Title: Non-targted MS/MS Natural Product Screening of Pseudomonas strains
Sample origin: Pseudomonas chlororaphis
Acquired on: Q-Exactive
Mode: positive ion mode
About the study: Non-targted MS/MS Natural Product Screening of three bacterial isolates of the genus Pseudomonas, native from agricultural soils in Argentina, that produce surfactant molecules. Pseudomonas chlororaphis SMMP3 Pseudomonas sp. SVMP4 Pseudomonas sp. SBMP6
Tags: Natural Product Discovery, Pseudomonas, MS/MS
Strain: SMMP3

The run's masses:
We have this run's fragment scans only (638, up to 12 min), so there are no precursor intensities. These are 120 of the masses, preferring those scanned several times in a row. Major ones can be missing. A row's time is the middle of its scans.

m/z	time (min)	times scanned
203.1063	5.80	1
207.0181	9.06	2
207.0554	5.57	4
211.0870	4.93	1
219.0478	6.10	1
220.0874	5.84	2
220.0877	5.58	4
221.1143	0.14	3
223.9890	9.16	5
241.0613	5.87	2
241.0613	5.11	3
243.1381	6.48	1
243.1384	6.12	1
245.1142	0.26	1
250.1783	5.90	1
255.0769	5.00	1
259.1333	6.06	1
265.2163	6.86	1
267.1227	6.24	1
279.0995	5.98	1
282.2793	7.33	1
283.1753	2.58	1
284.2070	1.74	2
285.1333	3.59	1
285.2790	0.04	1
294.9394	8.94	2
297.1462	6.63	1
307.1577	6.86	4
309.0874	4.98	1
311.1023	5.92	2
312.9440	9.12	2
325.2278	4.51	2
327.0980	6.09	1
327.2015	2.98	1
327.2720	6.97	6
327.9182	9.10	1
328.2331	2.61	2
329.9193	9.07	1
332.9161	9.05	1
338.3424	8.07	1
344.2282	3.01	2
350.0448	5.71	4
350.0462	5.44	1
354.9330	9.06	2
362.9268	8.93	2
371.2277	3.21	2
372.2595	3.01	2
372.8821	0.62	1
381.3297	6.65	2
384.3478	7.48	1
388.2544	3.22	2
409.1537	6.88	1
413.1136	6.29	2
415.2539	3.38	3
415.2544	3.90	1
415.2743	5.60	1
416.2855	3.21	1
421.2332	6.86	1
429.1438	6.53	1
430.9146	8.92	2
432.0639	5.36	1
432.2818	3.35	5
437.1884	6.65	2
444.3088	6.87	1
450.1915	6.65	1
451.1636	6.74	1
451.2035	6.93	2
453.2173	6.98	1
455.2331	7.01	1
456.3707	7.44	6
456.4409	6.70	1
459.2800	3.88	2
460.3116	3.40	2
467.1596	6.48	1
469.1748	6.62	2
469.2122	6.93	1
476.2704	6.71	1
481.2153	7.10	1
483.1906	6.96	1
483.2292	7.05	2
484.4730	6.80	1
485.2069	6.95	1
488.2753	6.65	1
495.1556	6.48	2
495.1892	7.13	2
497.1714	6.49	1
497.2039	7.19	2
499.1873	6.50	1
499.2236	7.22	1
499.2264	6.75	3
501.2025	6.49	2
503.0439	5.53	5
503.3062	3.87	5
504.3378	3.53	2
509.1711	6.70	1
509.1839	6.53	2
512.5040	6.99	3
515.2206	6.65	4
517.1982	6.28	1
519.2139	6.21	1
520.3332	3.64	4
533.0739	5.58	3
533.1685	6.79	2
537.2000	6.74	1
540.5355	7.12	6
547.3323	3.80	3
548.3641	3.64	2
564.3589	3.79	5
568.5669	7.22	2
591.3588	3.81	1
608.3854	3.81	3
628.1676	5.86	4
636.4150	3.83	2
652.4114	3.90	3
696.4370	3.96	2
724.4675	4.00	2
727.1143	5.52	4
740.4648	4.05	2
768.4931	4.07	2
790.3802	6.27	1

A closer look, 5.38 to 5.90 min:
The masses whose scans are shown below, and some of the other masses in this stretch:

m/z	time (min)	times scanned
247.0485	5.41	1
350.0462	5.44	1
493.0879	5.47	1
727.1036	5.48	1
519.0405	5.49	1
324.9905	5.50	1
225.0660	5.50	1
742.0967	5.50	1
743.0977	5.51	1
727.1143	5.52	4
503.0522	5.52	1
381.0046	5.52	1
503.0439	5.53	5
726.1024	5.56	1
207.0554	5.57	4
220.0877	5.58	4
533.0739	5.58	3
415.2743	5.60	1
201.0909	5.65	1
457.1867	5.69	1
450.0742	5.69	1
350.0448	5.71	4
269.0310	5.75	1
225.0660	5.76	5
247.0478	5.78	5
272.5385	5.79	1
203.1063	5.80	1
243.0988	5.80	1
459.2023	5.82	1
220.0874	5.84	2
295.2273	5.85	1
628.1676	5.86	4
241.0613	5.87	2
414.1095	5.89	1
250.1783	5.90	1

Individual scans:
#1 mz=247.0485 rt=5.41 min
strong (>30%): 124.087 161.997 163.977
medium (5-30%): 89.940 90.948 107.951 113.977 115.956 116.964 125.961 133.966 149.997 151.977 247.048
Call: Likely inorganic or metal-containing ion. Estimated probability 0.80.

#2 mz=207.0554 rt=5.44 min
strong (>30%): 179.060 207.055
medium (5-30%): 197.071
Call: phenazine-1-carboxylic acid, O=C(O)c1cccc2nc3ccccc3nc12; C13H8N2O2, [M+H-H2O]+. No standard was run. Estimated probability 0.96.
Structure candidates for C13H8N2O2 [M+H-H2O]+, most likely first: phenazine-1-carboxylic acid, O=C(O)c1cccc2nc3ccccc3nc12: 96%; other: 4%
Assigned peaks: 179.060 = C12H7N2+ loss of CO; 207.055 = C13H7N2O+ (precursor)

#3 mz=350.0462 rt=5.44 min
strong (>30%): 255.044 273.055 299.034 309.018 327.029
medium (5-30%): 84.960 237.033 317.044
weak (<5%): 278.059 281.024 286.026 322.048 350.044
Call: Likely iron adduct ion: FeC15H18O6+. Estimated probability 0.65.

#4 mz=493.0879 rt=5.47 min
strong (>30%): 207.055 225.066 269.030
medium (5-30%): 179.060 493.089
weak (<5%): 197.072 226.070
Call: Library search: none. Tentative formulas, best first: C24H17N2O10+ 0.37.

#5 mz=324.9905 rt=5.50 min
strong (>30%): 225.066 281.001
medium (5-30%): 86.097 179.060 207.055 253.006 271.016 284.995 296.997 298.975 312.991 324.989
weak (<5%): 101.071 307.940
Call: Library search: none. No confident formula. Losses from the precursor: CO to 296.997, CO2 to 281.001.

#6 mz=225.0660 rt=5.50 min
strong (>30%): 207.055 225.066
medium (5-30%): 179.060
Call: [M+H]+ of C13H8N2O2; best candidate, uncertain: phenazine-1-carboxylic acid, O=C(O)c1cccc2nc3ccccc3nc12. Estimated probability 0.51.
Structure candidates for C13H8N2O2 [M+H]+, most likely first: phenazine-1-carboxylic acid, O=C(O)c1cccc2nc3ccccc3nc12: 51%; other: 49%
Assigned peaks: 179.060 = C12H7N2+ loss of CH2O2; 207.055 = C13H7N2O+ loss of H2O; 225.066 = C13H9N2O2+ (precursor)

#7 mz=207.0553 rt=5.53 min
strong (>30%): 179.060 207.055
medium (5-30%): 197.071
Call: phenazine-1-carboxylic acid, O=C(O)c1cccc2nc3ccccc3nc12; C13H8N2O2, [M+H-H2O]+. No standard was run. Estimated probability 0.96.
Structure candidates for C13H8N2O2 [M+H-H2O]+, most likely first: phenazine-1-carboxylic acid, O=C(O)c1cccc2nc3ccccc3nc12: 96%; other: 4%
Assigned peaks: 179.060 = C12H7N2+ loss of CO; 207.055 = C13H7N2O+ (precursor)

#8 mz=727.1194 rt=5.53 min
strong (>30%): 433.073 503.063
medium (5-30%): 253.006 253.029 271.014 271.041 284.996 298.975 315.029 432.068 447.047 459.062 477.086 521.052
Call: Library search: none. Tentative formulas, best first: C20H32N4O23P+ 0.19.

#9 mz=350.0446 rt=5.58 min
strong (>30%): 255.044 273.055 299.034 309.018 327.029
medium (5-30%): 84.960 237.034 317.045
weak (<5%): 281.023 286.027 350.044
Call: Likely iron adduct ion: FeC15H18O6+. Estimated probability 0.65.

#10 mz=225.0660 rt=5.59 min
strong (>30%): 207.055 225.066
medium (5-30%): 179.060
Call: [M+H]+ of C13H8N2O2; best candidate, uncertain: phenazine-1-carboxylic acid, O=C(O)c1cccc2nc3ccccc3nc12. Estimated probability 0.51. Likely class: Diazanaphthalenes.
Structure candidates for C13H8N2O2 [M+H]+, most likely first: phenazine-1-carboxylic acid, O=C(O)c1cccc2nc3ccccc3nc12: 51%; other: 49%
Assigned peaks: 179.060 = C12H7N2+ loss of CH2O2; 207.055 = C13H7N2O+ loss of H2O; 225.066 = C13H9N2O2+ (precursor)

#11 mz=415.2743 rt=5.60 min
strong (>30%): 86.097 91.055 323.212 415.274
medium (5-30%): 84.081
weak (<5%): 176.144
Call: Likely formula C28H35N2O ([M]+, ion C28H35N2O+). Estimated probability 0.93.
Assigned peaks: 84.081 = C5H10N+; 86.097 = C5H12N+; 91.055 = C7H7+; 323.212 = C21H27N2O+ loss of C7H8; 415.274 = C28H35N2O+ (precursor)

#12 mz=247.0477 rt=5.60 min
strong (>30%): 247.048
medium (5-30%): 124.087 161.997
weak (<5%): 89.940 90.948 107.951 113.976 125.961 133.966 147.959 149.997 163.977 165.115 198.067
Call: Ion formula C13H8N2NaO2+; adduct and structure open. Another ion of the same compound would help confirm this.

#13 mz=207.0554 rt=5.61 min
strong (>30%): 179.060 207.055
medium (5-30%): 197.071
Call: phenazine-1-carboxylic acid, O=C(O)c1cccc2nc3ccccc3nc12; C13H8N2O2, [M+H-H2O]+. No standard was run. Estimated probability 0.96.
Structure candidates for C13H8N2O2 [M+H-H2O]+, most likely first: phenazine-1-carboxylic acid, O=C(O)c1cccc2nc3ccccc3nc12: 96%; other: 4%
Assigned peaks: 179.060 = C12H7N2+ loss of CO; 207.055 = C13H7N2O+ (precursor)

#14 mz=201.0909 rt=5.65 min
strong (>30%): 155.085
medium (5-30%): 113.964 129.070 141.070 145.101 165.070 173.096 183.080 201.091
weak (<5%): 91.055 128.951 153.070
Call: Ion formula C13H13O2+; adduct and structure open. Estimated probability 1.00.
Assigned peaks: 129.070 = C10H9+ loss of C3H4O2; 141.070 = C11H9+ loss of C2H4O2; 145.101 = C11H13+ loss of C2O2; 153.070 = C12H9+ loss of CH4O2; 155.085 = C12H11+ loss of CH2O2; 165.070 = C13H9+ loss of 2 H2O; 173.096 = C12H13O+ loss of CO; 183.080 = C13H11O+ loss of H2O; 201.091 = C13H13O2+ (precursor)

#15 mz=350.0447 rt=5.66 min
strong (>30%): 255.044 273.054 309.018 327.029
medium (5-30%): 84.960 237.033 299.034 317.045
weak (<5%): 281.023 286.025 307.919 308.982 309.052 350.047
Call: Likely iron adduct ion: FeC15H18O6+. Estimated probability 0.65.

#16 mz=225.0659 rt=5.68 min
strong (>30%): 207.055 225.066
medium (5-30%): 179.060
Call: [M+H]+ of C13H8N2O2; best candidate, uncertain: phenazine-1-carboxylic acid, O=C(O)c1cccc2nc3ccccc3nc12. Estimated probability 0.51.
Structure candidates for C13H8N2O2 [M+H]+, most likely first: phenazine-1-carboxylic acid, O=C(O)c1cccc2nc3ccccc3nc12: 51%; other: 49%
Assigned peaks: 179.060 = C12H7N2+ loss of CH2O2; 207.055 = C13H7N2O+ loss of H2O; 225.066 = C13H9N2O2+ (precursor)

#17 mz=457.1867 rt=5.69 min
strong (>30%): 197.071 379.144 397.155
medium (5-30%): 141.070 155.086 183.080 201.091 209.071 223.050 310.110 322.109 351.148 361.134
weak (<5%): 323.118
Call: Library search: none. No confident formula.

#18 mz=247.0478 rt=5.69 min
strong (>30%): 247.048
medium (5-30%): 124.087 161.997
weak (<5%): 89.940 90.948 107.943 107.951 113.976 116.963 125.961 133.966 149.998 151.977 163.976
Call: Ion formula C13H8N2NaO2+; adduct and structure open. Another ion of the same compound would help confirm this.

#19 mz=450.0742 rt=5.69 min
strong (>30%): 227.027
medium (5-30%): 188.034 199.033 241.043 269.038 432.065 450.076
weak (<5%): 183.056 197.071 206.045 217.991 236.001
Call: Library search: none. No confident formula. Losses from the precursor: H2O to 432.065.

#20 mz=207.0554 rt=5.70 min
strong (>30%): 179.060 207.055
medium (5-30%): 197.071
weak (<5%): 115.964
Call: phenazine-1-carboxylic acid, O=C(O)c1cccc2nc3ccccc3nc12; C13H8N2O2, [M+H-H2O]+. No standard was run. Estimated probability 0.96.
Structure candidates for C13H8N2O2 [M+H-H2O]+, most likely first: phenazine-1-carboxylic acid, O=C(O)c1cccc2nc3ccccc3nc12: 96%; other: 4%
Assigned peaks: 179.060 = C12H7N2+ loss of CO; 207.055 = C13H7N2O+ (precursor)

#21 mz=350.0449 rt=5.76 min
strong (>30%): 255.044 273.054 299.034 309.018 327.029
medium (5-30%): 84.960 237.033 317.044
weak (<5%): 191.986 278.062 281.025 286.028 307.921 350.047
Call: Likely iron adduct ion: FeC15H18O6+. Estimated probability 0.65.

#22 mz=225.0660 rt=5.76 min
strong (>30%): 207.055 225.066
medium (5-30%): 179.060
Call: [M+H]+ of C13H8N2O2; best candidate, uncertain: phenazine-1-carboxylic acid, O=C(O)c1cccc2nc3ccccc3nc12. Estimated probability 0.51. Likely class: Diazanaphthalenes.
Structure candidates for C13H8N2O2 [M+H]+, most likely first: phenazine-1-carboxylic acid, O=C(O)c1cccc2nc3ccccc3nc12: 51%; other: 49%
Assigned peaks: 179.060 = C12H7N2+ loss of CH2O2; 207.055 = C13H7N2O+ loss of H2O; 225.066 = C13H9N2O2+ (precursor)

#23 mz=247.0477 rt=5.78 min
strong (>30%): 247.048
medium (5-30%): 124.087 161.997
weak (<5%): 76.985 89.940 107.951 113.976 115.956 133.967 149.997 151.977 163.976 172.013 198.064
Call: Ion formula C13H8N2NaO2+; adduct and structure open. Another ion of the same compound would help confirm this.

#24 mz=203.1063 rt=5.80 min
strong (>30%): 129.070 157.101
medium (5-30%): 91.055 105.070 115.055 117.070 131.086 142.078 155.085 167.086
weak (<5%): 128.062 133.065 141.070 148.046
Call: Ion formula C13H15O2+; adduct and structure open. Estimated probability 1.00.
Assigned peaks: 91.055 = C7H7+; 105.070 = C8H9+ loss of C5H6O2; 115.055 = C9H7+ loss of C4H8O2; 117.070 = C9H9+ loss of C4H6O2; 129.070 = C10H9+ loss of C3H6O2; 131.086 = C10H11+ loss of C3H4O2; 141.070 = C11H9+ loss of C2H6O2; 155.085 = C12H11+ loss of CH4O2; 157.101 = C12H13+ loss of CH2O2; 167.086 = C13H11+ loss of 2 H2O

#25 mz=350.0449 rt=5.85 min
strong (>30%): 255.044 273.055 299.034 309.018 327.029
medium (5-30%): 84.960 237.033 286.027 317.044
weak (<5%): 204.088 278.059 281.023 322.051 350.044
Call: Likely iron adduct ion: FeC15H18O6+. Estimated probability 0.65.

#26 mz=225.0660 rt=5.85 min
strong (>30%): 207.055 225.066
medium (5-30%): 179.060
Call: [M+H]+ of C13H8N2O2; best candidate, uncertain: phenazine-1-carboxylic acid, O=C(O)c1cccc2nc3ccccc3nc12. Estimated probability 0.51.
Structure candidates for C13H8N2O2 [M+H]+, most likely first: phenazine-1-carboxylic acid, O=C(O)c1cccc2nc3ccccc3nc12: 51%; other: 49%
Assigned peaks: 179.060 = C12H7N2+ loss of CH2O2; 207.055 = C13H7N2O+ loss of H2O; 225.066 = C13H9N2O2+ (precursor)

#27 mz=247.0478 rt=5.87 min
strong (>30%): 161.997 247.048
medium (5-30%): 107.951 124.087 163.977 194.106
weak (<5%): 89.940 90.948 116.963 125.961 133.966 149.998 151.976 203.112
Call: Ion formula C13H8N2NaO2+; adduct and structure open. Another ion of the same compound would help confirm this.

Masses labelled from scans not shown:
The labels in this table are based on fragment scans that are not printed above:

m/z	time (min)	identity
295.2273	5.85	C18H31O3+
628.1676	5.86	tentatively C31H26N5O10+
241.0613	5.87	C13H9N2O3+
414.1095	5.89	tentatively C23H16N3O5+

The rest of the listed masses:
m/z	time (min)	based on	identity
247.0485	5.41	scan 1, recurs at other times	probably an inorganic or metal-containing ion (perhaps background, or a peak's tail)
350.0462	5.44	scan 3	probably an iron adduct ion
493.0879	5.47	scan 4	no label
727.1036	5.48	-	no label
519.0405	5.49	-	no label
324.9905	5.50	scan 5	no label
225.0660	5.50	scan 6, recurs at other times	tentatively phenazine-1-carboxylic acid, C13H8N2O2 [M+H]+ (perhaps background, or a peak's tail)
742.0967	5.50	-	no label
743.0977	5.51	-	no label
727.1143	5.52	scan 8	no label
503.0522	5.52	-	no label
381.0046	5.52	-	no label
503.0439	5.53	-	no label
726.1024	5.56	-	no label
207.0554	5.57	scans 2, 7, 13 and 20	phenazine-1-carboxylic acid, C13H8N2O2 [M+H-H2O]+
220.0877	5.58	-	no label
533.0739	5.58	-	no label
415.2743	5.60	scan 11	probably C28H35N2O [M]+
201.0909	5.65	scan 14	C13H13O2+
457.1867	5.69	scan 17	no label
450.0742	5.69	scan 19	no label
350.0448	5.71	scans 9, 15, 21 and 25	probably an iron adduct ion
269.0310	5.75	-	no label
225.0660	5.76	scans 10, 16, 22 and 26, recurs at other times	tentatively phenazine-1-carboxylic acid, C13H8N2O2 [M+H]+ (perhaps background, or a peak's tail)
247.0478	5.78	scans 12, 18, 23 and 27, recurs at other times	probably C13H8N2NaO2+ (perhaps background, or a peak's tail)
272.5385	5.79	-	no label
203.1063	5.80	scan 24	C13H15O2+
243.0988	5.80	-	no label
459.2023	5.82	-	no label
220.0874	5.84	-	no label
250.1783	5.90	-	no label